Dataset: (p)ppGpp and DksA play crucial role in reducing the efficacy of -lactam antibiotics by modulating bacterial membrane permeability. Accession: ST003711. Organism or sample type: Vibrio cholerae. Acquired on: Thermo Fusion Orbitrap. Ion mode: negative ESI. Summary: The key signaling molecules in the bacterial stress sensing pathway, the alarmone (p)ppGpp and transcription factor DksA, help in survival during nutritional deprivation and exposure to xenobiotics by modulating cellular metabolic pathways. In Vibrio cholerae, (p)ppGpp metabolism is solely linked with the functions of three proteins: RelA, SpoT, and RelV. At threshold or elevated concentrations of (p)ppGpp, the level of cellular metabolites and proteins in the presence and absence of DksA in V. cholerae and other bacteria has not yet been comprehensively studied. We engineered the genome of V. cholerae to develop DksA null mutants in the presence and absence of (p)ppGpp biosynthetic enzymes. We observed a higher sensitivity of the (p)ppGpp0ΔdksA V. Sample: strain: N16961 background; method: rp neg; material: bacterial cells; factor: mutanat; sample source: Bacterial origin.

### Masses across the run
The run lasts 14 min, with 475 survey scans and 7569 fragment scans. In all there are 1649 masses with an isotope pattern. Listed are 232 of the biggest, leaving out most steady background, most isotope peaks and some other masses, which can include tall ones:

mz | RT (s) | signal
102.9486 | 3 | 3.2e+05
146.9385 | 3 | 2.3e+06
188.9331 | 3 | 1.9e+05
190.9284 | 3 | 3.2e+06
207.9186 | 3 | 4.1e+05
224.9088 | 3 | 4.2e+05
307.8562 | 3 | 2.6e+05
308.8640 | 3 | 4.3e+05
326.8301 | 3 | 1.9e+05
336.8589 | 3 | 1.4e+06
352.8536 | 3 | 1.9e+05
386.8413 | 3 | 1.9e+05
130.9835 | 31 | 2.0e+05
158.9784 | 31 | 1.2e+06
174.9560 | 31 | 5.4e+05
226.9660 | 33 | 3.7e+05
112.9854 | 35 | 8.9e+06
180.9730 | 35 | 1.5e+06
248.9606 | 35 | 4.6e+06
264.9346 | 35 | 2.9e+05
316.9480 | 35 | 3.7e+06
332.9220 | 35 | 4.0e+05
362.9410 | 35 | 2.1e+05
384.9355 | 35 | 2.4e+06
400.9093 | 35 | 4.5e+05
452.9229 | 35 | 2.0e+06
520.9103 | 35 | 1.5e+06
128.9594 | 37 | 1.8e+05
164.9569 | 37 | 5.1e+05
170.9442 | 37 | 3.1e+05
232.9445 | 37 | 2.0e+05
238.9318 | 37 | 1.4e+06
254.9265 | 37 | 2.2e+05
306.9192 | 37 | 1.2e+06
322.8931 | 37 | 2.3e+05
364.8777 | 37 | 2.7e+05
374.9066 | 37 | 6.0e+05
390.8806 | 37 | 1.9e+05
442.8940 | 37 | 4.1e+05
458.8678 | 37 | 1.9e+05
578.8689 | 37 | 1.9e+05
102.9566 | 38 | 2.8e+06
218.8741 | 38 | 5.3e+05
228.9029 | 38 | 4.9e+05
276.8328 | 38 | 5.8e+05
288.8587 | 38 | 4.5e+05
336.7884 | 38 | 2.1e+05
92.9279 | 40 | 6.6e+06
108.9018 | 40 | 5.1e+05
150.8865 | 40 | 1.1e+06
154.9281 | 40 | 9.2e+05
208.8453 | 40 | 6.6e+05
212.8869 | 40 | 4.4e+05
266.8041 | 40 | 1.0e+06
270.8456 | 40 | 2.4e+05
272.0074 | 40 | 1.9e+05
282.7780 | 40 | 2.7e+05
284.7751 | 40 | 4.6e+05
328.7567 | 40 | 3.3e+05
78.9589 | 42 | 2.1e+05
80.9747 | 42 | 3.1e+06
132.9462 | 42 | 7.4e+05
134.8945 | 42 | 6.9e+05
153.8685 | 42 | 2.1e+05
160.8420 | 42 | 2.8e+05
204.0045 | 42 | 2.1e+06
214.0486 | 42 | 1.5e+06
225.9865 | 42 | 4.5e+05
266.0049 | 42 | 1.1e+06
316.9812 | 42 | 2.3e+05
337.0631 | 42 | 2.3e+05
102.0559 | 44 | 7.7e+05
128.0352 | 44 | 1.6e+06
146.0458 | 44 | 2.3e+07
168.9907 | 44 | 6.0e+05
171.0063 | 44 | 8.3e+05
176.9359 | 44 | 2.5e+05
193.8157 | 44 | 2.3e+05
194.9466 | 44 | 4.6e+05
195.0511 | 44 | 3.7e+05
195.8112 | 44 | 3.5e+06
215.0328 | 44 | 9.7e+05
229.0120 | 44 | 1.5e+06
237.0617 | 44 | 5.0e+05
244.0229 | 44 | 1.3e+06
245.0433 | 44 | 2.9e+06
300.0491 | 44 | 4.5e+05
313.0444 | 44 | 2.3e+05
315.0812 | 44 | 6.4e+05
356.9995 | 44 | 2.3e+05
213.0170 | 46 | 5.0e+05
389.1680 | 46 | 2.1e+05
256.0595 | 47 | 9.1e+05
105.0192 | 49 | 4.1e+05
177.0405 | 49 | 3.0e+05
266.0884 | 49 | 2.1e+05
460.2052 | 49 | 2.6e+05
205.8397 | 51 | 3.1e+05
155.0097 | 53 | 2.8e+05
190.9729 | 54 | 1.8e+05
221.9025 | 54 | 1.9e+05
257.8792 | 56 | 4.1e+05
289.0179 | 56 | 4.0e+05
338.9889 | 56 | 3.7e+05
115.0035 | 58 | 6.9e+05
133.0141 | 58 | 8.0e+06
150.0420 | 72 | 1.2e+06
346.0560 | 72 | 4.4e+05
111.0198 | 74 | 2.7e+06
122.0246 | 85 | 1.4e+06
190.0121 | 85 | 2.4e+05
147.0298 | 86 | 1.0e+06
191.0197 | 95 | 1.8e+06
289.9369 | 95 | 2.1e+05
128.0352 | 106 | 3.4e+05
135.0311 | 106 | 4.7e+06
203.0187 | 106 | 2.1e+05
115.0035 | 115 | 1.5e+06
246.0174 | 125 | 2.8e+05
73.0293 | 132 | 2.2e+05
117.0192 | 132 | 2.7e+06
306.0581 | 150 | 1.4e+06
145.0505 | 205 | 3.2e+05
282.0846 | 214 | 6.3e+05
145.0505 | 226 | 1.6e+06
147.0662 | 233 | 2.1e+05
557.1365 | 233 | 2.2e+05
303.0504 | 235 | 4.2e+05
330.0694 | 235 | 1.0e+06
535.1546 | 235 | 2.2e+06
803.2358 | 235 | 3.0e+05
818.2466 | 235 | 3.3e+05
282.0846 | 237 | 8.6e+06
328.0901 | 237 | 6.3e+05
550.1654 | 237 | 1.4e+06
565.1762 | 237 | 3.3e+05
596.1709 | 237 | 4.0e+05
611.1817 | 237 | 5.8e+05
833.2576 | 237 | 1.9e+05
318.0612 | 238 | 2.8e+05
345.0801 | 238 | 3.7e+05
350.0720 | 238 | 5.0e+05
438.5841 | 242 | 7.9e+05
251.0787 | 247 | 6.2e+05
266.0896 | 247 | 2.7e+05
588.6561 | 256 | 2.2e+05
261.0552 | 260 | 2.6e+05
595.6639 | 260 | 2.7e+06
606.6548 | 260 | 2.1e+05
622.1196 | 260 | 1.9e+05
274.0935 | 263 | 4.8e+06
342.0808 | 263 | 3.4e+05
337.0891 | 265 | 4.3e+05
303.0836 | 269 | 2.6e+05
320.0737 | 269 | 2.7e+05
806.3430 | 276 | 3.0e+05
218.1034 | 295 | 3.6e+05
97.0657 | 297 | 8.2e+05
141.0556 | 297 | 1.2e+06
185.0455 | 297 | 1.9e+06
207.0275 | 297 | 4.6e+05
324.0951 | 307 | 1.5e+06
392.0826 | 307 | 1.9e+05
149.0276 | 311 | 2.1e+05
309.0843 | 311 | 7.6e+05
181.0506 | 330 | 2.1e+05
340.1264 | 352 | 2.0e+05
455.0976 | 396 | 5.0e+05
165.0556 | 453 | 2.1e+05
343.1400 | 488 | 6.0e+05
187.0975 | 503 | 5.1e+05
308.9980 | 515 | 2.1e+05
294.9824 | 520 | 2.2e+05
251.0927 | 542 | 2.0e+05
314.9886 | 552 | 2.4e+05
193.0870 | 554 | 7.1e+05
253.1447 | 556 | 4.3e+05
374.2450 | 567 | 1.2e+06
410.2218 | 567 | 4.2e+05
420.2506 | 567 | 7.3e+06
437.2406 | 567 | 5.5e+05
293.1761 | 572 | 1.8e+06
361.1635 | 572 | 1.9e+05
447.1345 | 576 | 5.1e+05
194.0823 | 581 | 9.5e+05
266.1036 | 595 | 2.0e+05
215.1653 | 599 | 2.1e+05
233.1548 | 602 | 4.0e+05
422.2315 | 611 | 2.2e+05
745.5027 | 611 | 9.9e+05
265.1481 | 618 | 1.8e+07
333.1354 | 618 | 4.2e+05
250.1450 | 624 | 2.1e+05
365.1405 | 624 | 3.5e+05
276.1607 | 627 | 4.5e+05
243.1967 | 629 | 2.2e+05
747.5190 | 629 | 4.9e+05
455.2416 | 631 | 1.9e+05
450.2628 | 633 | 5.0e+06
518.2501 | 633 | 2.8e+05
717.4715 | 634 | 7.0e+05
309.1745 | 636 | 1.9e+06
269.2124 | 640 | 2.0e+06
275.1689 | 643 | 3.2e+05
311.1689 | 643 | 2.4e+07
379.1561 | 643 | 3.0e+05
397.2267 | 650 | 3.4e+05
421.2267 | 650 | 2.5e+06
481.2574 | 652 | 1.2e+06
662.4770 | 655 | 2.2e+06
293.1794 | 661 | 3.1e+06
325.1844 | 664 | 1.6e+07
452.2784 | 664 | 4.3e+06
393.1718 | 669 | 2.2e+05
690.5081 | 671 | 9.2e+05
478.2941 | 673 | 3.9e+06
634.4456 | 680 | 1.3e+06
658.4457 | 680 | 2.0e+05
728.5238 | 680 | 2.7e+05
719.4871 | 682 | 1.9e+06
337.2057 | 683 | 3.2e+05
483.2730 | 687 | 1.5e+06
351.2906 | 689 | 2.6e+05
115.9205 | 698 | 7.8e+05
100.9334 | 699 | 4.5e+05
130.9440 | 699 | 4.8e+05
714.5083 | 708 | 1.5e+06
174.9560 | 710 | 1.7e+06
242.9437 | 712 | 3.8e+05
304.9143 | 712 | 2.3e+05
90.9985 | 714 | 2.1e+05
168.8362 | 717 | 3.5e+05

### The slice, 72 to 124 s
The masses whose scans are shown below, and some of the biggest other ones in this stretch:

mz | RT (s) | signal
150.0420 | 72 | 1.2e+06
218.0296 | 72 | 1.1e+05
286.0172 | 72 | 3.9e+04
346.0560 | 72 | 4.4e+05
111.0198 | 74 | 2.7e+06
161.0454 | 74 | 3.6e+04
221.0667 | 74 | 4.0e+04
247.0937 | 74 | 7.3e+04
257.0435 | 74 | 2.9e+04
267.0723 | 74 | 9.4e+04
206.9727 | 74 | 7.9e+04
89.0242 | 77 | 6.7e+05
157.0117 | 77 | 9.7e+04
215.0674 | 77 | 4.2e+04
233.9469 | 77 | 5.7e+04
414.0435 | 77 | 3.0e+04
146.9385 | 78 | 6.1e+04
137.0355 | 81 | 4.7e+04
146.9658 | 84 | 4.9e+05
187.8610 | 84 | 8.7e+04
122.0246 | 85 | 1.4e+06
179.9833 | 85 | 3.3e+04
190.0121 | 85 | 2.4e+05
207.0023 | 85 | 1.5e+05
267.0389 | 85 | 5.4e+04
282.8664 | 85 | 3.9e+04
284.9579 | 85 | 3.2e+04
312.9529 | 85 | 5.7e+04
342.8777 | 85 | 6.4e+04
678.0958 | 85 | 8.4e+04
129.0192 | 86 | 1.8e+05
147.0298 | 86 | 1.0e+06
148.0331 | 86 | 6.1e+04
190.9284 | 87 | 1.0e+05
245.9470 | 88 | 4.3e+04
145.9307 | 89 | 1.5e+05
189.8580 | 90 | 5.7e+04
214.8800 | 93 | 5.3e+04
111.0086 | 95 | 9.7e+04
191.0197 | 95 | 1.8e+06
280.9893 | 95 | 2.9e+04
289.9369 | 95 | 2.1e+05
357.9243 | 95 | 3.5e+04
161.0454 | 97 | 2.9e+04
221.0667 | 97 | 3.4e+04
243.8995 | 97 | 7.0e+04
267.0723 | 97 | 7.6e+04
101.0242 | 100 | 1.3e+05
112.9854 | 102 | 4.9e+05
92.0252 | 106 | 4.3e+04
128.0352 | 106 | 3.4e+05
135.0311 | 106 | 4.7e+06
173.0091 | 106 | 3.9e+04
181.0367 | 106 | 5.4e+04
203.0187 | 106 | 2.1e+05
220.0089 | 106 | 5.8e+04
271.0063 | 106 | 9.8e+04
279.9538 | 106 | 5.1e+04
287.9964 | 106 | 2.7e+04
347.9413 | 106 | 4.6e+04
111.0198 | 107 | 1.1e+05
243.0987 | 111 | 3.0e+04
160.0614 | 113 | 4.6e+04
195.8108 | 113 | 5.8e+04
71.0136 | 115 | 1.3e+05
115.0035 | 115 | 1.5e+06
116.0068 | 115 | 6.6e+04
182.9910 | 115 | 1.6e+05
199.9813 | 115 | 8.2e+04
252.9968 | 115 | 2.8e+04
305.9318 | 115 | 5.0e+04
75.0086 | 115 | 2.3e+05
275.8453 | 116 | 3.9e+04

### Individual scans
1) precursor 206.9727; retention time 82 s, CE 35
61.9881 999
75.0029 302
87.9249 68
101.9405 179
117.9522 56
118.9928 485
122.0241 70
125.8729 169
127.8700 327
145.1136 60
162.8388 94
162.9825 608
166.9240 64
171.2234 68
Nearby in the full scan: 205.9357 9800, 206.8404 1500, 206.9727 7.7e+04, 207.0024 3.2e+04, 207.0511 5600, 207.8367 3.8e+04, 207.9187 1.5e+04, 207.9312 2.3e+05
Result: Reads as inorganic or metal-containing ion. A better scan would help confirm this.

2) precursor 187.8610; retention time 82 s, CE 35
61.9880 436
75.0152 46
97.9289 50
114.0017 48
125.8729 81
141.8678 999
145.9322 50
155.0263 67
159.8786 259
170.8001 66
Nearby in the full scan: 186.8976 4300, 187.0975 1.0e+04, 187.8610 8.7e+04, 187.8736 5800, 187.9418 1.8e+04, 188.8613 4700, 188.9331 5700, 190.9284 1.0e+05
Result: Reads as inorganic or metal-containing ion.

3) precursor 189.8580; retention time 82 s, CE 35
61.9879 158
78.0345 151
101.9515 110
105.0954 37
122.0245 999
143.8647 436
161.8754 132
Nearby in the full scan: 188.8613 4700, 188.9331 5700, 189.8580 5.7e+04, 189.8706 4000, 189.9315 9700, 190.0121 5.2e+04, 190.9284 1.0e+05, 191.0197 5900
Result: Reads as inorganic or metal-containing ion. A better scan would help confirm this. The spectrum may be mixed.

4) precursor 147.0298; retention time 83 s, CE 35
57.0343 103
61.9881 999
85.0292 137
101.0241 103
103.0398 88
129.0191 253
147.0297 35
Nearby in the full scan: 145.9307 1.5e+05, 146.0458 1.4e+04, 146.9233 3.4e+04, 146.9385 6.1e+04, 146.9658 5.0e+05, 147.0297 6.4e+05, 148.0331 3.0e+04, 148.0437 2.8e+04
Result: Ion formula C5H7O5-; adduct and structure open. Some main peaks are unassigned, so the spectrum may be mixed.

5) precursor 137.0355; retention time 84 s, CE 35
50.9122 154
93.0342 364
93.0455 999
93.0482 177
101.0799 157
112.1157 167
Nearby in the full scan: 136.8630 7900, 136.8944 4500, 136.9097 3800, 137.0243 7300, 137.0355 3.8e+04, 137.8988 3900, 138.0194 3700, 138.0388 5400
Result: Ion formula C6H5N2O2-; adduct and structure open. A better scan would help confirm this.

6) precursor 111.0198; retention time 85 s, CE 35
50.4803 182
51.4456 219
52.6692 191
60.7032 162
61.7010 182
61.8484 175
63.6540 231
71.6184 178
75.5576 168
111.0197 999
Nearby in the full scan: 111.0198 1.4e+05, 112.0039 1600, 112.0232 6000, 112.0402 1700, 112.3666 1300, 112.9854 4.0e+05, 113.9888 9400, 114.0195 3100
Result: Tentative composition C4H3N2O2-. A better scan would help confirm this. Some main peaks are unassigned, so the spectrum may be mixed.

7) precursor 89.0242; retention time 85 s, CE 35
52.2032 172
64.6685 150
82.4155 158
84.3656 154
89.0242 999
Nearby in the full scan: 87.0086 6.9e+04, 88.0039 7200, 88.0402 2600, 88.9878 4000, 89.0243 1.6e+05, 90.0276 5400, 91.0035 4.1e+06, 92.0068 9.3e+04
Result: Tentative composition C3H5O3-. A better scan would help confirm this.

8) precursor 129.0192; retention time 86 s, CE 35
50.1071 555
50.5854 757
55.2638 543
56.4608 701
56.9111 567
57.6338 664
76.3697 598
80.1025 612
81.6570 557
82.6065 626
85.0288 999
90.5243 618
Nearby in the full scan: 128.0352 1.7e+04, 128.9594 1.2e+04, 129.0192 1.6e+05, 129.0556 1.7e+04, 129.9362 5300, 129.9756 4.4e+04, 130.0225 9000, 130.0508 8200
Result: Tentative composition C5H5O4-. Some main peaks are unassigned, so the spectrum may be mixed.

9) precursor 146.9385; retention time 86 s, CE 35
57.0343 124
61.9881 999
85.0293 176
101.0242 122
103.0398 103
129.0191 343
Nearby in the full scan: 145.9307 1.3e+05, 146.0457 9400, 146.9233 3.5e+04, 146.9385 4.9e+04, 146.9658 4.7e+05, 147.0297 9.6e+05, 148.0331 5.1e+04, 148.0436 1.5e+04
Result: No formula scored well. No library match. The spectrum may be mixed.

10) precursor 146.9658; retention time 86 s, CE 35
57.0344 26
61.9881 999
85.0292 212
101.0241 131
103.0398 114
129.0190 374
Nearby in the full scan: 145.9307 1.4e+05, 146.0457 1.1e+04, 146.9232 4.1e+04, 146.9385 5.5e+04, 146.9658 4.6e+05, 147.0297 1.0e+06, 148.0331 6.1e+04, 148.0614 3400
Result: No formula scored well. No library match. The spectrum may be mixed.

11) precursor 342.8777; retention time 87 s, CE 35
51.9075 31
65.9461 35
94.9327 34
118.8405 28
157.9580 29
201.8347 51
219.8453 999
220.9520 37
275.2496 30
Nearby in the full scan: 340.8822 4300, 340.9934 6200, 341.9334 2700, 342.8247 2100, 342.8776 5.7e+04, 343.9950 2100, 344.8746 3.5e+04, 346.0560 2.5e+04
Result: Reads as inorganic or metal-containing ion.

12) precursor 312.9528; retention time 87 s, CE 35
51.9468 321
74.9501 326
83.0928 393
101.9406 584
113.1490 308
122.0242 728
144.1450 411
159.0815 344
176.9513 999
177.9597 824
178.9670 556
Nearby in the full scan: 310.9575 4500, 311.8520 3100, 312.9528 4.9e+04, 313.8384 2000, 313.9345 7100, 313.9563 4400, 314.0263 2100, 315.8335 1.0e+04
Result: Reads as inorganic or metal-containing ion. A better scan would help confirm this.

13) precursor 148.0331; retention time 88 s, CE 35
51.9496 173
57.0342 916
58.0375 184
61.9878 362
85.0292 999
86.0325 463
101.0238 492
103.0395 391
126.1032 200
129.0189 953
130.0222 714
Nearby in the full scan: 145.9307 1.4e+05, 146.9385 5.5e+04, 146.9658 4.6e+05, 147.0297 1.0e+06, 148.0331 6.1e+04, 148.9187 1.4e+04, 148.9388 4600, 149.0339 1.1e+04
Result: Ion formula C5H7O5-; adduct and structure open. What was isolated is the M+1 isotope of that ion.

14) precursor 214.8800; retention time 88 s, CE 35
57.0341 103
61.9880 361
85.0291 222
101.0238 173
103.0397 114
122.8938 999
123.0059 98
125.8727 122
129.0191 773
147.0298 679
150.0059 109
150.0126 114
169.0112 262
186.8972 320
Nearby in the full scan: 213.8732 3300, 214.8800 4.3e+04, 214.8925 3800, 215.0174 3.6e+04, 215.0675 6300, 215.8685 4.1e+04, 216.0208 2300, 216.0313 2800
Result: Reads as inorganic or metal-containing ion. A better scan would help confirm this. The spectrum may be mixed.

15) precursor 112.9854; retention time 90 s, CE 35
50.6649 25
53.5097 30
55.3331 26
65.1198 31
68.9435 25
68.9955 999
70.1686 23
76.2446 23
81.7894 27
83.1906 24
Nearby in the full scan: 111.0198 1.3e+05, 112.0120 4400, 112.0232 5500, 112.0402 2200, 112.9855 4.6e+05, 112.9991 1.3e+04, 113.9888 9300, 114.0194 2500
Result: Likely Trifluoroacetic acid, O=C(O)C(F)(F)F (C2HF3O2, [M-H]-). Likely class: Carboxylic acids and derivatives. A better scan would help confirm this.
Candidates for C2HF3O2 [M-H]-, with the chance of each:
77% Trifluoroacetic acid, O=C(O)C(F)(F)F
23% other
Annotated peaks:
68.9955: CF3- loss of CO2

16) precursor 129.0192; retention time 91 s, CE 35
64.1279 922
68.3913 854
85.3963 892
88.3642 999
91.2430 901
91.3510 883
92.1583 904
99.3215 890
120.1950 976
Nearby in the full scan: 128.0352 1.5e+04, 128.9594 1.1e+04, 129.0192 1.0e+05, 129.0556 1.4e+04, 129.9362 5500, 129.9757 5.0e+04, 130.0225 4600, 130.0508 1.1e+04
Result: Tentative composition C5H5O4-. Another ion of the same compound would help confirm this. Some main peaks are unassigned, so the spectrum may be mixed.

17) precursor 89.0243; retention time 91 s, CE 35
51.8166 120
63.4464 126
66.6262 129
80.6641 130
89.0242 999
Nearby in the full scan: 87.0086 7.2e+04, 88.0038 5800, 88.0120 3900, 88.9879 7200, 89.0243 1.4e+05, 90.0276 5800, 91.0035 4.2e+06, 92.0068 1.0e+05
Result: Ion formula C3H5O3-; adduct and structure open. A better scan would help confirm this.

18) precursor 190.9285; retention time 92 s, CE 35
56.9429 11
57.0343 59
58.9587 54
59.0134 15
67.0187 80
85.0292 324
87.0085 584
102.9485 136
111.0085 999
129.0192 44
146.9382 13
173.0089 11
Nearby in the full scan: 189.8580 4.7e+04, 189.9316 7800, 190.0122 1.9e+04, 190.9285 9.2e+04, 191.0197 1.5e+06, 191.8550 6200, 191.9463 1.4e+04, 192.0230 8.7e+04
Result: Reads as inorganic or metal-containing ion. The spectrum may be mixed.

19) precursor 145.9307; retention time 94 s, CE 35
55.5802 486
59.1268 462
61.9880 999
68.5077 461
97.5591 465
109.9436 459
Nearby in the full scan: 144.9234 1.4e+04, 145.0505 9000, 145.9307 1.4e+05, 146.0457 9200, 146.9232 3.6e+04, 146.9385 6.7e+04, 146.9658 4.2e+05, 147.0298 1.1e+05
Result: Reads as inorganic or metal-containing ion. A better scan would help confirm this.

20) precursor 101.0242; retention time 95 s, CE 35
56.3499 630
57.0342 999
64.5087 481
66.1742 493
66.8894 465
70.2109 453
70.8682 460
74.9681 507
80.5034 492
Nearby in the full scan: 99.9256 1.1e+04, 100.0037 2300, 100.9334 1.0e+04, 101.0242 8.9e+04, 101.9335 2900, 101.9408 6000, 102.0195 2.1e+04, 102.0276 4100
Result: Tentative composition C4H5O3-. Some main peaks are unassigned, so the spectrum may be mixed.

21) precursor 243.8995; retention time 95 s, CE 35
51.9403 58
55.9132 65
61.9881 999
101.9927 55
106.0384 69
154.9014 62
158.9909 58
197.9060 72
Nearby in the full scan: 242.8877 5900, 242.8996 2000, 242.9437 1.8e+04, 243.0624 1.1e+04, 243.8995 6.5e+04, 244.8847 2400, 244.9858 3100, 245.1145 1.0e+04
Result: Reads as inorganic or metal-containing ion. A better scan would help confirm this.

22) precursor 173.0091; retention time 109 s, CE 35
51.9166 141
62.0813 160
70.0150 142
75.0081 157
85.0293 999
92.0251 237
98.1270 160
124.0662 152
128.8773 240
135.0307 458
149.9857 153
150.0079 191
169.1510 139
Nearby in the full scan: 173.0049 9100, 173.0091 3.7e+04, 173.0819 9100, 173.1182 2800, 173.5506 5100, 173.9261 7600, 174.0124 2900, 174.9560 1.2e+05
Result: C6H5O6-; most likely C6H6O6 as [M-H]-. No structure assigned. Some main peaks are unassigned, so the spectrum may be mixed.

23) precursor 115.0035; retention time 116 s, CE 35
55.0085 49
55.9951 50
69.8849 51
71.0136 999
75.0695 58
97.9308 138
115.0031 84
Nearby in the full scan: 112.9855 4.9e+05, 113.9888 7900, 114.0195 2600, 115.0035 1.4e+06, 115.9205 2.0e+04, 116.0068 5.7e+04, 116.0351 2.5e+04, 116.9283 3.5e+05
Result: Tentative composition C4H3O4-.
Candidates for C4H4O4 [M-H]-, with the chance of each:
14% Fumaric acid, O=C(O)C=CC(=O)O
86% other
Annotated peaks:
71.0136: C3H3O2- loss of CO2
115.0031: C4H3O4- (precursor)

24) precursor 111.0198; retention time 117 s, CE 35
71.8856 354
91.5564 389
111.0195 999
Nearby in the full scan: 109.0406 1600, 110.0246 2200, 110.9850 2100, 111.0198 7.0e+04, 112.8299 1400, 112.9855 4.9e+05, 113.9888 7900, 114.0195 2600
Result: Tentative composition C4H3N2O2-. Possibly formed in the source.

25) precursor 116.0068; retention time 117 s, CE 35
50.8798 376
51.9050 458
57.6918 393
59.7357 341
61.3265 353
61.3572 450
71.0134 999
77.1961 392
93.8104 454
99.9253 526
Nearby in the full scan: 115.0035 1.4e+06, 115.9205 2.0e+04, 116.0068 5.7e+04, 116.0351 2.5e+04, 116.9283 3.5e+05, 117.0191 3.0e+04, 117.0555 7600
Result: Tentative composition C4H3O4-. What was isolated is the M+1 isotope of that ion.

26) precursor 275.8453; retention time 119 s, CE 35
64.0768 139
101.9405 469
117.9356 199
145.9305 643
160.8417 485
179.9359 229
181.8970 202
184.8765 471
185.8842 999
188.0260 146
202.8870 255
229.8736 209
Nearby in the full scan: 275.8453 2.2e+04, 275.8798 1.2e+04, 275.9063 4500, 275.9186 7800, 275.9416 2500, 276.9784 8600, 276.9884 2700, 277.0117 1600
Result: Reads as inorganic or metal-containing ion. The spectrum may be mixed.

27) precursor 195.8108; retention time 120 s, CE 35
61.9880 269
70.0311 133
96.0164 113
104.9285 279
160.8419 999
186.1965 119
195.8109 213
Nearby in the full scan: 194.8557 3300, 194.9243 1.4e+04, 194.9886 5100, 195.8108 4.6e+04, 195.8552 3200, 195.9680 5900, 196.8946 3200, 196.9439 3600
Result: Reads as inorganic or metal-containing ion.

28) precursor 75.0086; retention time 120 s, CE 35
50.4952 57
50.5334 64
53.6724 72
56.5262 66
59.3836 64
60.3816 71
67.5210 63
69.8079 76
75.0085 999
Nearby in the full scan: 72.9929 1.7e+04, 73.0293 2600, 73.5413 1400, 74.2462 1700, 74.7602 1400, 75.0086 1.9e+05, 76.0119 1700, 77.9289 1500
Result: Ion formula C2H3O3-; adduct and structure open. A better scan would help confirm this.

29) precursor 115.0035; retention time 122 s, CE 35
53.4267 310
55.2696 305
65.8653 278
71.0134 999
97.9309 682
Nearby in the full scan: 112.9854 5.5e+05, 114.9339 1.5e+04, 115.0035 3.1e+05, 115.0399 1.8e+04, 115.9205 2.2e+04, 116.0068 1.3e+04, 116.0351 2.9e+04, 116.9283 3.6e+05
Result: Tentatively Fumaric acid, O=C(O)C=CC(=O)O (C4H4O4, [M-H]-). Some main peaks are unassigned, so the spectrum may be mixed.

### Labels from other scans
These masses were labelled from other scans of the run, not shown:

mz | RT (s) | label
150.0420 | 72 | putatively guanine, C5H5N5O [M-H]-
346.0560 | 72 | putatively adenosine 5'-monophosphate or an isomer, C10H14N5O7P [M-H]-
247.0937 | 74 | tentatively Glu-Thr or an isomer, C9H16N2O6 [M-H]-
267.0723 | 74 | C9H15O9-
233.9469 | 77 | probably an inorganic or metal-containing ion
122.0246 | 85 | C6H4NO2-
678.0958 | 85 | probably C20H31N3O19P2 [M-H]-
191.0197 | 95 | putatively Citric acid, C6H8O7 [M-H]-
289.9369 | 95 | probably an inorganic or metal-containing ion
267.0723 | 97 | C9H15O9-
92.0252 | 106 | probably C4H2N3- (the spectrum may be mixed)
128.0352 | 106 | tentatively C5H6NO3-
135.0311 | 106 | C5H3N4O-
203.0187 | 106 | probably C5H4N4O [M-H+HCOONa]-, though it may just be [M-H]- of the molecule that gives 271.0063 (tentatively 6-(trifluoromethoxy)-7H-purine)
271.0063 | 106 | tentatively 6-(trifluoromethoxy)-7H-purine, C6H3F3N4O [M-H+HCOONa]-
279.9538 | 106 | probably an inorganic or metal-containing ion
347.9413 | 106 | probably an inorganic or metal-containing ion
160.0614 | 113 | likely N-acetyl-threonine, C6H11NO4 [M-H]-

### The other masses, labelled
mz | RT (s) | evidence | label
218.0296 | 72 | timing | probably [M-H+HCOONa]- of the molecule that gives 150.0420 (putatively guanine)
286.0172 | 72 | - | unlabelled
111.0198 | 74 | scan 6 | tentatively C4H3N2O2- (the spectrum may be mixed)
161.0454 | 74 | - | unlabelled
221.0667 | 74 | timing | probably [M-H]- of the molecule that gives 267.0723 (C8H14O7)
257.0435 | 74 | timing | probably [M+Cl]- of the molecule that gives 267.0723 (C8H14O7)
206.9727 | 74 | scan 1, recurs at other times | probably an inorganic or metal-containing ion (perhaps background, or a peak's tail)
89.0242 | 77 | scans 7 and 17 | tentatively C3H5O3-
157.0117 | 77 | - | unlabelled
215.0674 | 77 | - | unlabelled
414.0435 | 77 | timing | probably [M-H+HCOONa]- of the molecule that gives 346.0560 (putatively adenosine 5'-monophosphate or an isomer)
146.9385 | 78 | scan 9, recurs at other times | unlabelled (perhaps background, or a peak's tail)
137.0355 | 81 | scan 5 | probably C6H5N2O2-
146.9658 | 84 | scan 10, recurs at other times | unlabelled (perhaps background, or a peak's tail)
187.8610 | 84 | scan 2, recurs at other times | probably an inorganic or metal-containing ion (perhaps background, or a peak's tail)
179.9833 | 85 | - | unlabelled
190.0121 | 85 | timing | probably [M-H+HCOONa]- of the molecule that gives 122.0246 (C6H5NO2)
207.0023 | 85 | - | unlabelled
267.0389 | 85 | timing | probably [2M+Na-2H]- of the molecule that gives 122.0246 (C6H5NO2)
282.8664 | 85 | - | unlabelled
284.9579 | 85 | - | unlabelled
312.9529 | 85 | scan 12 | probably an inorganic or metal-containing ion
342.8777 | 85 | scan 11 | probably an inorganic or metal-containing ion
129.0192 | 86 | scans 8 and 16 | tentatively C5H5O4- (the spectrum may be mixed)
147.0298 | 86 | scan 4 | probably C5H7O5- (the spectrum may be mixed)
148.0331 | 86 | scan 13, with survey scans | probably an isotope peak of 147.0298
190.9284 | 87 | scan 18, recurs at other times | probably an inorganic or metal-containing ion (perhaps background, or a peak's tail)
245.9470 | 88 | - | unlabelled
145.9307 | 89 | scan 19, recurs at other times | probably an inorganic or metal-containing ion (perhaps background, or a peak's tail)
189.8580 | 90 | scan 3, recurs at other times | probably an inorganic or metal-containing ion (perhaps background, or a peak's tail)
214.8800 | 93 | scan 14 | probably an inorganic or metal-containing ion
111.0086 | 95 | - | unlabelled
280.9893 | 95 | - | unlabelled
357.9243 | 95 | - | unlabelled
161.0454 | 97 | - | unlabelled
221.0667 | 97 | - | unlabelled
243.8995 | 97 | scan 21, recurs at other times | probably an inorganic or metal-containing ion (perhaps background, or a peak's tail)
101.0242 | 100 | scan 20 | tentatively C4H5O3- (the spectrum may be mixed)
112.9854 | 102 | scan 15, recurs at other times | likely Trifluoroacetic acid, C2HF3O2 [M-H]-, usually a lab contaminant (perhaps background, or a peak's tail)
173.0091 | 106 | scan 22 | probably C6H6O6 [M-H]- (the spectrum may be mixed)
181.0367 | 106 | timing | probably [M+HCOO]- of the molecule that gives 135.0311 (C5H4N4O)
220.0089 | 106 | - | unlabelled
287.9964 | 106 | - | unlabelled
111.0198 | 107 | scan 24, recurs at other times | tentatively C4H3N2O2- (perhaps background, or a peak's tail)
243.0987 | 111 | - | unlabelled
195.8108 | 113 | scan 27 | probably an inorganic or metal-containing ion
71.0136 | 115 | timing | probably an in-source fragment of the molecule that gives 115.0035 (tentatively Fumaric acid)
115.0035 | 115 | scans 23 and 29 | tentatively Fumaric acid, C4H4O4 [M-H]- (the spectrum may be mixed)
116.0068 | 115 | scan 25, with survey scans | probably an isotope peak of 115.0035
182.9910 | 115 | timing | probably [M-H+HCOONa]- of the molecule that gives 115.0035 (tentatively Fumaric acid)
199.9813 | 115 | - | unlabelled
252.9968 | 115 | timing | probably [2M+Na-2H]- of the molecule that gives 115.0035 (tentatively Fumaric acid)
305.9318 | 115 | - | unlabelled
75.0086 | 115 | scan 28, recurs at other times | probably C2H3O3- (perhaps background, or a peak's tail)
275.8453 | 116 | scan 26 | probably an inorganic or metal-containing ion

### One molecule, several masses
- At 72 s, 2 masses probably come from one molecule, putatively guanine (C5H5N5O): 150.0420 [M-H]- and 218.0296 [M-H+HCOONa]-.
- At 72 s, 2 masses probably come from one molecule, putatively adenosine 5'-monophosphate or an isomer (C10H14N5O7P): 346.0560 [M-H]- and 414.0435 [M-H+HCOONa]-.
- At 74 s, 3 masses probably come from one molecule, C8H14O7: 267.0723 [M+HCOO]-, 221.0667 [M-H]- and 257.0435 [M+Cl]-.
- At 85 s, 3 masses probably come from one molecule, C6H5NO2: 122.0246 [M-H]-, 190.0121 [M-H+HCOONa]- and 267.0389 [2M+Na-2H]-.
- At 106 s, 2 masses probably come from one molecule, C5H4N4O: 135.0311 [M-H]- and 181.0367 [M+HCOO]-.
- At 115 s, 4 masses probably come from one molecule, tentatively Fumaric acid (C4H4O4): 115.0035 [M-H]-, 182.9910 [M-H+HCOONa]-, 252.9968 [2M+Na-2H]- and 71.0136 fragment.